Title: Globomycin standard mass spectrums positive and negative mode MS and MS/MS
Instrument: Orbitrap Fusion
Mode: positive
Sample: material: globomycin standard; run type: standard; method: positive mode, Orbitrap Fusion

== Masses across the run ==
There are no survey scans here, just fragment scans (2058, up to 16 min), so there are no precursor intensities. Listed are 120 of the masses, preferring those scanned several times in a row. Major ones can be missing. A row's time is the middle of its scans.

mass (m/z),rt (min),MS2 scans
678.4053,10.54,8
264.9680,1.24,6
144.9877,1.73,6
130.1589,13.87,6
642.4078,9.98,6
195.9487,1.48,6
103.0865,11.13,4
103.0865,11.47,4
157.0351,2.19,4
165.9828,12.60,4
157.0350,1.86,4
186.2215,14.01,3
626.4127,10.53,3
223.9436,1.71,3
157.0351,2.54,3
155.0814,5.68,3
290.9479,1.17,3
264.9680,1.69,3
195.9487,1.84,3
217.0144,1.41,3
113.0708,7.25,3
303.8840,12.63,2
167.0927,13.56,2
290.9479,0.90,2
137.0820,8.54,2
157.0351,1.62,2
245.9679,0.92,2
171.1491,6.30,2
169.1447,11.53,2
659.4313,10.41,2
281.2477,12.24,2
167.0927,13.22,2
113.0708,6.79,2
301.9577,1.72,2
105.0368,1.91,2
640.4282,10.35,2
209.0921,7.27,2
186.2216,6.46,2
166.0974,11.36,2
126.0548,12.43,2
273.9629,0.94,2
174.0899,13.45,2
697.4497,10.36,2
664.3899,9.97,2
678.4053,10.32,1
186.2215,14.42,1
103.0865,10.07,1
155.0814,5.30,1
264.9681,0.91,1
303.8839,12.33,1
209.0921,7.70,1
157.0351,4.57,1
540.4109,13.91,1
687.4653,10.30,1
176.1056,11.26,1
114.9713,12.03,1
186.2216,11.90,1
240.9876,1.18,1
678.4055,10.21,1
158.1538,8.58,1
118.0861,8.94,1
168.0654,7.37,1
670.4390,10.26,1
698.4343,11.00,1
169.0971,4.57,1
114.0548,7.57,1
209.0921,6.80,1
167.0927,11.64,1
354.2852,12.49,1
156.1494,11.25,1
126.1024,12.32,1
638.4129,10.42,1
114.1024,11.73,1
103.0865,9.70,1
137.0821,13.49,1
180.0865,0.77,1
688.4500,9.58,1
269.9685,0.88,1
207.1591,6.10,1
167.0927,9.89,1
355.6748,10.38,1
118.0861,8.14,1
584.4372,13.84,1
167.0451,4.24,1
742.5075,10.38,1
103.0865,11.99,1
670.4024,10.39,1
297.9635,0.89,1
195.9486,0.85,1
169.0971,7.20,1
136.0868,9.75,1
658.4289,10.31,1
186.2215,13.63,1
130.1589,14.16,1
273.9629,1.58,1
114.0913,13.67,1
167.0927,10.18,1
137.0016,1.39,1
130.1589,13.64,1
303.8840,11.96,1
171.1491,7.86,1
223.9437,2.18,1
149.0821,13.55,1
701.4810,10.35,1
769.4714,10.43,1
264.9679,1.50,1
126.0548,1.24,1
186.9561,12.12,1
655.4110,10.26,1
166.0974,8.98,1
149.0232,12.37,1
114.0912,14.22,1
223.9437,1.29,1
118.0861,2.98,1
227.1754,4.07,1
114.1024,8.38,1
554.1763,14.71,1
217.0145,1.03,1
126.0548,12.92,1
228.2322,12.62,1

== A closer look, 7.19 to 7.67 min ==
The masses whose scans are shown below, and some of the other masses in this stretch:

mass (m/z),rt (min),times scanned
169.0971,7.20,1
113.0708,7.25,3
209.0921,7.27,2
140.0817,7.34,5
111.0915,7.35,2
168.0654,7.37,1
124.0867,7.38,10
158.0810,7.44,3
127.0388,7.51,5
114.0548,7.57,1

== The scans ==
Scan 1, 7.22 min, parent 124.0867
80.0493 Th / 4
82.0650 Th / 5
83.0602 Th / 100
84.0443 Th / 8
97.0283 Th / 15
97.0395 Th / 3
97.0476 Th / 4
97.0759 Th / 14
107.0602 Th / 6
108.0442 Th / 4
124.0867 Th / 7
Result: The ion is C6H10N3+.
Peak formulas, by exact mass: 80.0493 = C5H6N+ (CH4N2 lost); 82.0650 = C5H8N+ (CH2N2 lost); 83.0602 = C4H7N2+ (C2H3N lost); 97.0759 = C5H9N2+ (HCN lost); 107.0602 = C6H7N2+ (NH3 lost); 124.0867 = C6H10N3+ precursor

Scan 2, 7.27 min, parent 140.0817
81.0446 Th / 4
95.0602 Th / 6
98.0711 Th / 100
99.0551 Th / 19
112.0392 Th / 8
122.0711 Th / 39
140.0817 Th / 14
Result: C6H10N3O+; most likely C6H9N3O as [M+H]+. No structure assigned. Likely class: Organonitrogen compounds.
Ranked candidates for C6H9N3O [M+H]+: N-(2-methylpyrazol-3-yl)acetamide, CC(=O)Nc1ccnn1C 0.21; 4-Amino-5-hydroxymethyl-2-methylpyrimidine, Cc1ncc(CO)c(=N)[nH]1 0.06; other 0.73
Peak formulas, by exact mass: 81.0446 = C4H5N2+ (C2H5NO lost); 95.0602 = C5H7N2+ (CH3NO lost); 98.0711 = C4H8N3+ (C2H2O lost); 99.0551 = C4H7N2O+ (C2H3N lost); 122.0711 = C6H8N3+ (H2O lost); 140.0817 = C6H10N3O+ precursor

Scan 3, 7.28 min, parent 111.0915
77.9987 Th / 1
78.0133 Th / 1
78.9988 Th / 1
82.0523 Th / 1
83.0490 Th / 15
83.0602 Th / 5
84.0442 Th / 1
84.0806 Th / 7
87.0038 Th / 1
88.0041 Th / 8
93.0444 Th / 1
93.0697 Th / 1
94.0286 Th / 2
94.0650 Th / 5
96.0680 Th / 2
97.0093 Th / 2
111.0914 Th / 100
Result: The ion is C6H11N2+.

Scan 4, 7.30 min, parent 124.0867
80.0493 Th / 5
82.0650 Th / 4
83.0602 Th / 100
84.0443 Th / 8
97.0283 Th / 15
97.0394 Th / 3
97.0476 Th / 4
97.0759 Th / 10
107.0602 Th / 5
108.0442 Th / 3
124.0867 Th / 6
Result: The ion is C6H10N3+.
Peak formulas, by exact mass: 80.0493 = C5H6N+ (CH4N2 lost); 82.0650 = C5H8N+ (CH2N2 lost); 83.0602 = C4H7N2+ (C2H3N lost); 97.0759 = C5H9N2+ (HCN lost); 107.0602 = C6H7N2+ (NH3 lost); 124.0867 = C6H10N3+ precursor

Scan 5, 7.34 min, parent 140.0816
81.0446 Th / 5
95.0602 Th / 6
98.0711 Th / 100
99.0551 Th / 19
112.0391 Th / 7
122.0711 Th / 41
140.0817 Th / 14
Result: C6H10N3O+; most likely C6H9N3O as [M+H]+. No structure assigned. Likely class: Organonitrogen compounds.
Ranked candidates for C6H9N3O [M+H]+: N-(2-methylpyrazol-3-yl)acetamide, CC(=O)Nc1ccnn1C 0.21; 4-Amino-5-hydroxymethyl-2-methylpyrimidine, Cc1ncc(CO)c(=N)[nH]1 0.06; other 0.73
Peak formulas, by exact mass: 81.0446 = C4H5N2+ (C2H5NO lost); 95.0602 = C5H7N2+ (CH3NO lost); 98.0711 = C4H8N3+ (C2H2O lost); 99.0551 = C4H7N2O+ (C2H3N lost); 122.0711 = C6H8N3+ (H2O lost); 140.0817 = C6H10N3O+ precursor

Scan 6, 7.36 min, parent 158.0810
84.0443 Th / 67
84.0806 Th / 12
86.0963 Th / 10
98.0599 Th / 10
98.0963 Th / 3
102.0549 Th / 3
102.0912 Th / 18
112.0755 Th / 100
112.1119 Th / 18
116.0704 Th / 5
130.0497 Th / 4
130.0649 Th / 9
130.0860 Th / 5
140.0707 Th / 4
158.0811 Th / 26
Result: The ion is C7H12NO3+. Likely class: Carboxylic acids and derivatives.
Ranked candidates: 2-(ethylamino)pentanedioic acid, CCNC(CCC(=O)O)C(=O)O as [M+H-H2O]+ 0.10; 1-ethyl-5-oxopyrrolidine-2-carboxylic acid, CCN1C(=O)CCC1C(=O)O as [M+H]+ 0.06; other 0.84
Peak formulas, by exact mass: 84.0443 = C4H6NO+ (C3H6O2 lost); 84.0806 = C5H10N+ (C2H2O3 lost); 86.0963 = C5H12N+ (C2O3 lost); 98.0599 = C5H8NO+ (C2H4O2 lost); 102.0912 = C5H12NO+ (C2O2 lost); 112.0755 = C6H10NO+ (CH2O2 lost); 116.0704 = C5H10NO2+ (C2H2O lost); 130.0860 = C6H12NO2+ (CO lost); 140.0707 = C7H10NO2+ (H2O lost); 158.0811 = C7H12NO3+ precursor

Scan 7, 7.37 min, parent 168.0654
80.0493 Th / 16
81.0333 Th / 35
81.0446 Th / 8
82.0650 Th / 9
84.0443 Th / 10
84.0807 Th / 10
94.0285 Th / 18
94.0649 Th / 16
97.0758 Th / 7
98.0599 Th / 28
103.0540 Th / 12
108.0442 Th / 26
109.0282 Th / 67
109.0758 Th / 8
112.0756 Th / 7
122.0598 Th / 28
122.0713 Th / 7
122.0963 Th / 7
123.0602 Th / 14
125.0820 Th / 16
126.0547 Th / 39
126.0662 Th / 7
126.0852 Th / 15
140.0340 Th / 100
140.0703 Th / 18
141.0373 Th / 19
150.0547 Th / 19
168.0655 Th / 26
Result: C8H10NO3+; most likely C8H9NO3 as [M+H]+. No structure assigned.
Ranked candidates for C8H9NO3 [M+H]+: 3-Hydroxyacetaminophen, CC(=O)Nc1ccc(O)c(O)c1 0.27; other 0.73
Peak formulas, by exact mass: 80.0493 = C5H6N+ (C3H4O3 lost); 81.0333 = C5H5O+ (C3H5NO2 lost); 82.0650 = C5H8N+ (C3H2O3 lost); 84.0443 = C4H6NO+ (C4H4O2 lost); 84.0807 = C5H10N+ (C3O3 lost); 94.0285 = C5H4NO+ (C3H6O2 lost); 94.0649 = C6H8N+ (C2H2O3 lost); 98.0599 = C5H8NO+ (C3H2O2 lost); 108.0442 = C6H6NO+ (C2H4O2 lost); 109.0282 = C6H5O2+ (C2H5NO lost); 112.0756 = C6H10NO+ (C2O2 lost); 122.0598 = C7H8NO+ (CH2O2 lost); 126.0547 = C6H8NO2+ (C2H2O lost); 140.0340 = C6H6NO3+ (C2H4 lost); 140.0703 = C7H10NO2+ (CO lost); 150.0547 = C8H8NO2+ (H2O lost); 168.0655 = C8H10NO3+ precursor

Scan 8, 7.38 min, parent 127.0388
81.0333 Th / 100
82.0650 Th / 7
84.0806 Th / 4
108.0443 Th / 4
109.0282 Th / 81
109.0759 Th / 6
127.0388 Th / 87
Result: The ion is C6H7O3+. Likely class: Phenols.
Peak formulas, by exact mass: 81.0333 = C5H5O+ (CH2O2 lost); 109.0282 = C6H5O2+ (H2O lost); 127.0388 = C6H7O3+ precursor

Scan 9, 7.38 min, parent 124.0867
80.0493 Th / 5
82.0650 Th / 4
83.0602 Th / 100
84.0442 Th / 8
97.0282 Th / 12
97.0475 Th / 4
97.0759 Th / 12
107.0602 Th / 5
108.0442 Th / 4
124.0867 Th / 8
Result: The ion is C6H10N3+.
Peak formulas, by exact mass: 80.0493 = C5H6N+ (CH4N2 lost); 83.0602 = C4H7N2+ (C2H3N lost); 97.0759 = C5H9N2+ (HCN lost); 107.0602 = C6H7N2+ (NH3 lost); 124.0867 = C6H10N3+ precursor

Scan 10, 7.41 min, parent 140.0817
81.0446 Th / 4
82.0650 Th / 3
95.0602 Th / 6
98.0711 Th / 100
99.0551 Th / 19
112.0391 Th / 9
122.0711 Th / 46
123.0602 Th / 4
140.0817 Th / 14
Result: The ion is C6H10N3O+. Likely class: Organonitrogen compounds.
Peak formulas, by exact mass: 81.0446 = C4H5N2+ (C2H5NO lost); 95.0602 = C5H7N2+ (CH3NO lost); 98.0711 = C4H8N3+ (C2H2O lost); 99.0551 = C4H7N2O+ (C2H3N lost); 122.0711 = C6H8N3+ (H2O lost); 140.0817 = C6H10N3O+ precursor

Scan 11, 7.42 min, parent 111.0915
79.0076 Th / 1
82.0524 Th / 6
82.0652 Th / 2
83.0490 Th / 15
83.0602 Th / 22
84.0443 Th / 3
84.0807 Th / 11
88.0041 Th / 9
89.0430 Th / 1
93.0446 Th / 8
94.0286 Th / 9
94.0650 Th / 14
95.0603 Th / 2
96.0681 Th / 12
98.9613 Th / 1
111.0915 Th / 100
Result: The ion is C6H11N2+.
Peak formulas, by exact mass: 82.0652 = C5H8N+ (CH3N lost); 83.0602 = C4H7N2+ (C2H4 lost); 84.0807 = C5H10N+ (HCN lost); 94.0650 = C6H8N+ (NH3 lost); 95.0603 = C5H7N2+ (CH4 lost); 111.0915 = C6H11N2+ precursor

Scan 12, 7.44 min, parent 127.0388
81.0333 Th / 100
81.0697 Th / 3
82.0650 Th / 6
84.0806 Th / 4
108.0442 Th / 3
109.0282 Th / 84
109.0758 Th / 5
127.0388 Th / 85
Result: The ion is C6H7O3+. Likely class: Phenols.
Peak formulas, by exact mass: 81.0333 = C5H5O+ (CH2O2 lost); 109.0282 = C6H5O2+ (H2O lost); 127.0388 = C6H7O3+ precursor

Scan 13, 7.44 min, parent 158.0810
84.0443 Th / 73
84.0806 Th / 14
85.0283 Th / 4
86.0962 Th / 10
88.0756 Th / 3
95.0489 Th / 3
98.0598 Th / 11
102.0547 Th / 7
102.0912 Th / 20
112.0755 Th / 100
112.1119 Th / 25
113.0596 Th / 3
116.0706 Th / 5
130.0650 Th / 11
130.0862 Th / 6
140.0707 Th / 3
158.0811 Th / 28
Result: The ion is C7H12NO3+. Likely class: Carboxylic acids and derivatives.
Ranked candidates: 2-(ethylamino)pentanedioic acid, CCNC(CCC(=O)O)C(=O)O as [M+H-H2O]+ 0.10; 1-ethyl-5-oxopyrrolidine-2-carboxylic acid, CCN1C(=O)CCC1C(=O)O as [M+H]+ 0.06; other 0.84
Peak formulas, by exact mass: 84.0443 = C4H6NO+ (C3H6O2 lost); 84.0806 = C5H10N+ (C2H2O3 lost); 86.0962 = C5H12N+ (C2O3 lost); 98.0598 = C5H8NO+ (C2H4O2 lost); 102.0547 = C4H8NO2+ (C3H4O lost); 102.0912 = C5H12NO+ (C2O2 lost); 112.0755 = C6H10NO+ (CH2O2 lost); 116.0706 = C5H10NO2+ (C2H2O lost); 130.0862 = C6H12NO2+ (CO lost); 158.0811 = C7H12NO3+ precursor

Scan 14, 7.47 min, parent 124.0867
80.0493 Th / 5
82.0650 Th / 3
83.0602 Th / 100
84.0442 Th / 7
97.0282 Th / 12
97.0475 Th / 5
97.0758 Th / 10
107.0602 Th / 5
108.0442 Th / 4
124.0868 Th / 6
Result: The ion is C6H10N3+.
Peak formulas, by exact mass: 80.0493 = C5H6N+ (CH4N2 lost); 83.0602 = C4H7N2+ (C2H3N lost); 97.0758 = C5H9N2+ (HCN lost); 107.0602 = C6H7N2+ (NH3 lost); 124.0868 = C6H10N3+ precursor

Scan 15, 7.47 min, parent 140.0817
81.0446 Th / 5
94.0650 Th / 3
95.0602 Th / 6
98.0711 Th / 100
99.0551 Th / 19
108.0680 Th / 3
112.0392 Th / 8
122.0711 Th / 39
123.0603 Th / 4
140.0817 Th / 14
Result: The ion is C6H10N3O+. Likely class: Organonitrogen compounds.
Peak formulas, by exact mass: 81.0446 = C4H5N2+ (C2H5NO lost); 95.0602 = C5H7N2+ (CH3NO lost); 98.0711 = C4H8N3+ (C2H2O lost); 99.0551 = C4H7N2O+ (C2H3N lost); 122.0711 = C6H8N3+ (H2O lost); 140.0817 = C6H10N3O+ precursor

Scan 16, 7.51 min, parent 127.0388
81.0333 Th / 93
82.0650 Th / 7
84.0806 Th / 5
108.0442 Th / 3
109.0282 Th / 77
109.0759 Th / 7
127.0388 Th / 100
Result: The ion is C6H7O3+. Likely class: Phenols.
Peak formulas, by exact mass: 81.0333 = C5H5O+ (CH2O2 lost); 109.0282 = C6H5O2+ (H2O lost); 127.0388 = C6H7O3+ precursor

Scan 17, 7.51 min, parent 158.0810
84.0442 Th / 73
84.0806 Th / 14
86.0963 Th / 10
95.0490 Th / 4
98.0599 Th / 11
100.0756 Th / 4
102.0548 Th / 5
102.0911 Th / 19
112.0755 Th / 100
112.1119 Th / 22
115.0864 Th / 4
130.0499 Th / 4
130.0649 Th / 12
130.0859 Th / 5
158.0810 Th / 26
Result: The ion is C7H12NO3+. Likely class: Carboxylic acids and derivatives.
Ranked candidates: 2-(ethylamino)pentanedioic acid, CCNC(CCC(=O)O)C(=O)O as [M+H-H2O]+ 0.10; 1-ethyl-5-oxopyrrolidine-2-carboxylic acid, CCN1C(=O)CCC1C(=O)O as [M+H]+ 0.06; other 0.84
Peak formulas, by exact mass: 84.0442 = C4H6NO+ (C3H6O2 lost); 84.0806 = C5H10N+ (C2H2O3 lost); 86.0963 = C5H12N+ (C2O3 lost); 95.0490 = C6H7O+ (CH5NO2 lost); 98.0599 = C5H8NO+ (C2H4O2 lost); 102.0548 = C4H8NO2+ (C3H4O lost); 102.0911 = C5H12NO+ (C2O2 lost); 112.0755 = C6H10NO+ (CH2O2 lost); 130.0859 = C6H12NO2+ (CO lost); 158.0810 = C7H12NO3+ precursor

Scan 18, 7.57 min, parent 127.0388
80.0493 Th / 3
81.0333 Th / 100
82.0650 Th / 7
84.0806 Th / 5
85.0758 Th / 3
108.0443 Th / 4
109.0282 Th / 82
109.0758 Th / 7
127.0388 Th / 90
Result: The ion is C6H7O3+. Likely class: Phenols.
Peak formulas, by exact mass: 81.0333 = C5H5O+ (CH2O2 lost); 109.0282 = C6H5O2+ (H2O lost); 127.0388 = C6H7O3+ precursor

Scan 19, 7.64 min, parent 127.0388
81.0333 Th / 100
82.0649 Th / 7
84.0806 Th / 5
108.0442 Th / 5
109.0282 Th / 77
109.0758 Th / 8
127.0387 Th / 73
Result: The ion is C6H7O3+. Likely class: Phenols.
Peak formulas, by exact mass: 81.0333 = C5H5O+ (CH2O2 lost); 109.0282 = C6H5O2+ (H2O lost); 127.0387 = C6H7O3+ precursor

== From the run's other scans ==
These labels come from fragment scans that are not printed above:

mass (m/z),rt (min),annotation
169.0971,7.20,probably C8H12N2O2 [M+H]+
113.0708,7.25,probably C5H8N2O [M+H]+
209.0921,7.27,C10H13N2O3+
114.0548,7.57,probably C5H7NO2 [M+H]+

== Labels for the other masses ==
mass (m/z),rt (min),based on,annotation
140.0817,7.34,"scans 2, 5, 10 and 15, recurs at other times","probably C6H9N3O [M+H]+ (perhaps background, or a peak's tail)"
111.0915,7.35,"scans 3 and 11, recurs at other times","probably C6H11N2+ (perhaps background, or a peak's tail)"
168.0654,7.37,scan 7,probably C8H9NO3 [M+H]+
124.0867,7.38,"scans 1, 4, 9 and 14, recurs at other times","C6H10N3+ (perhaps background, or a peak's tail)"
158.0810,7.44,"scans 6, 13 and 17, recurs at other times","C7H12NO3+ (perhaps background, or a peak's tail)"
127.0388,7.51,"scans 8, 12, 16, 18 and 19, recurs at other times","C6H7O3+ (perhaps background, or a peak's tail)"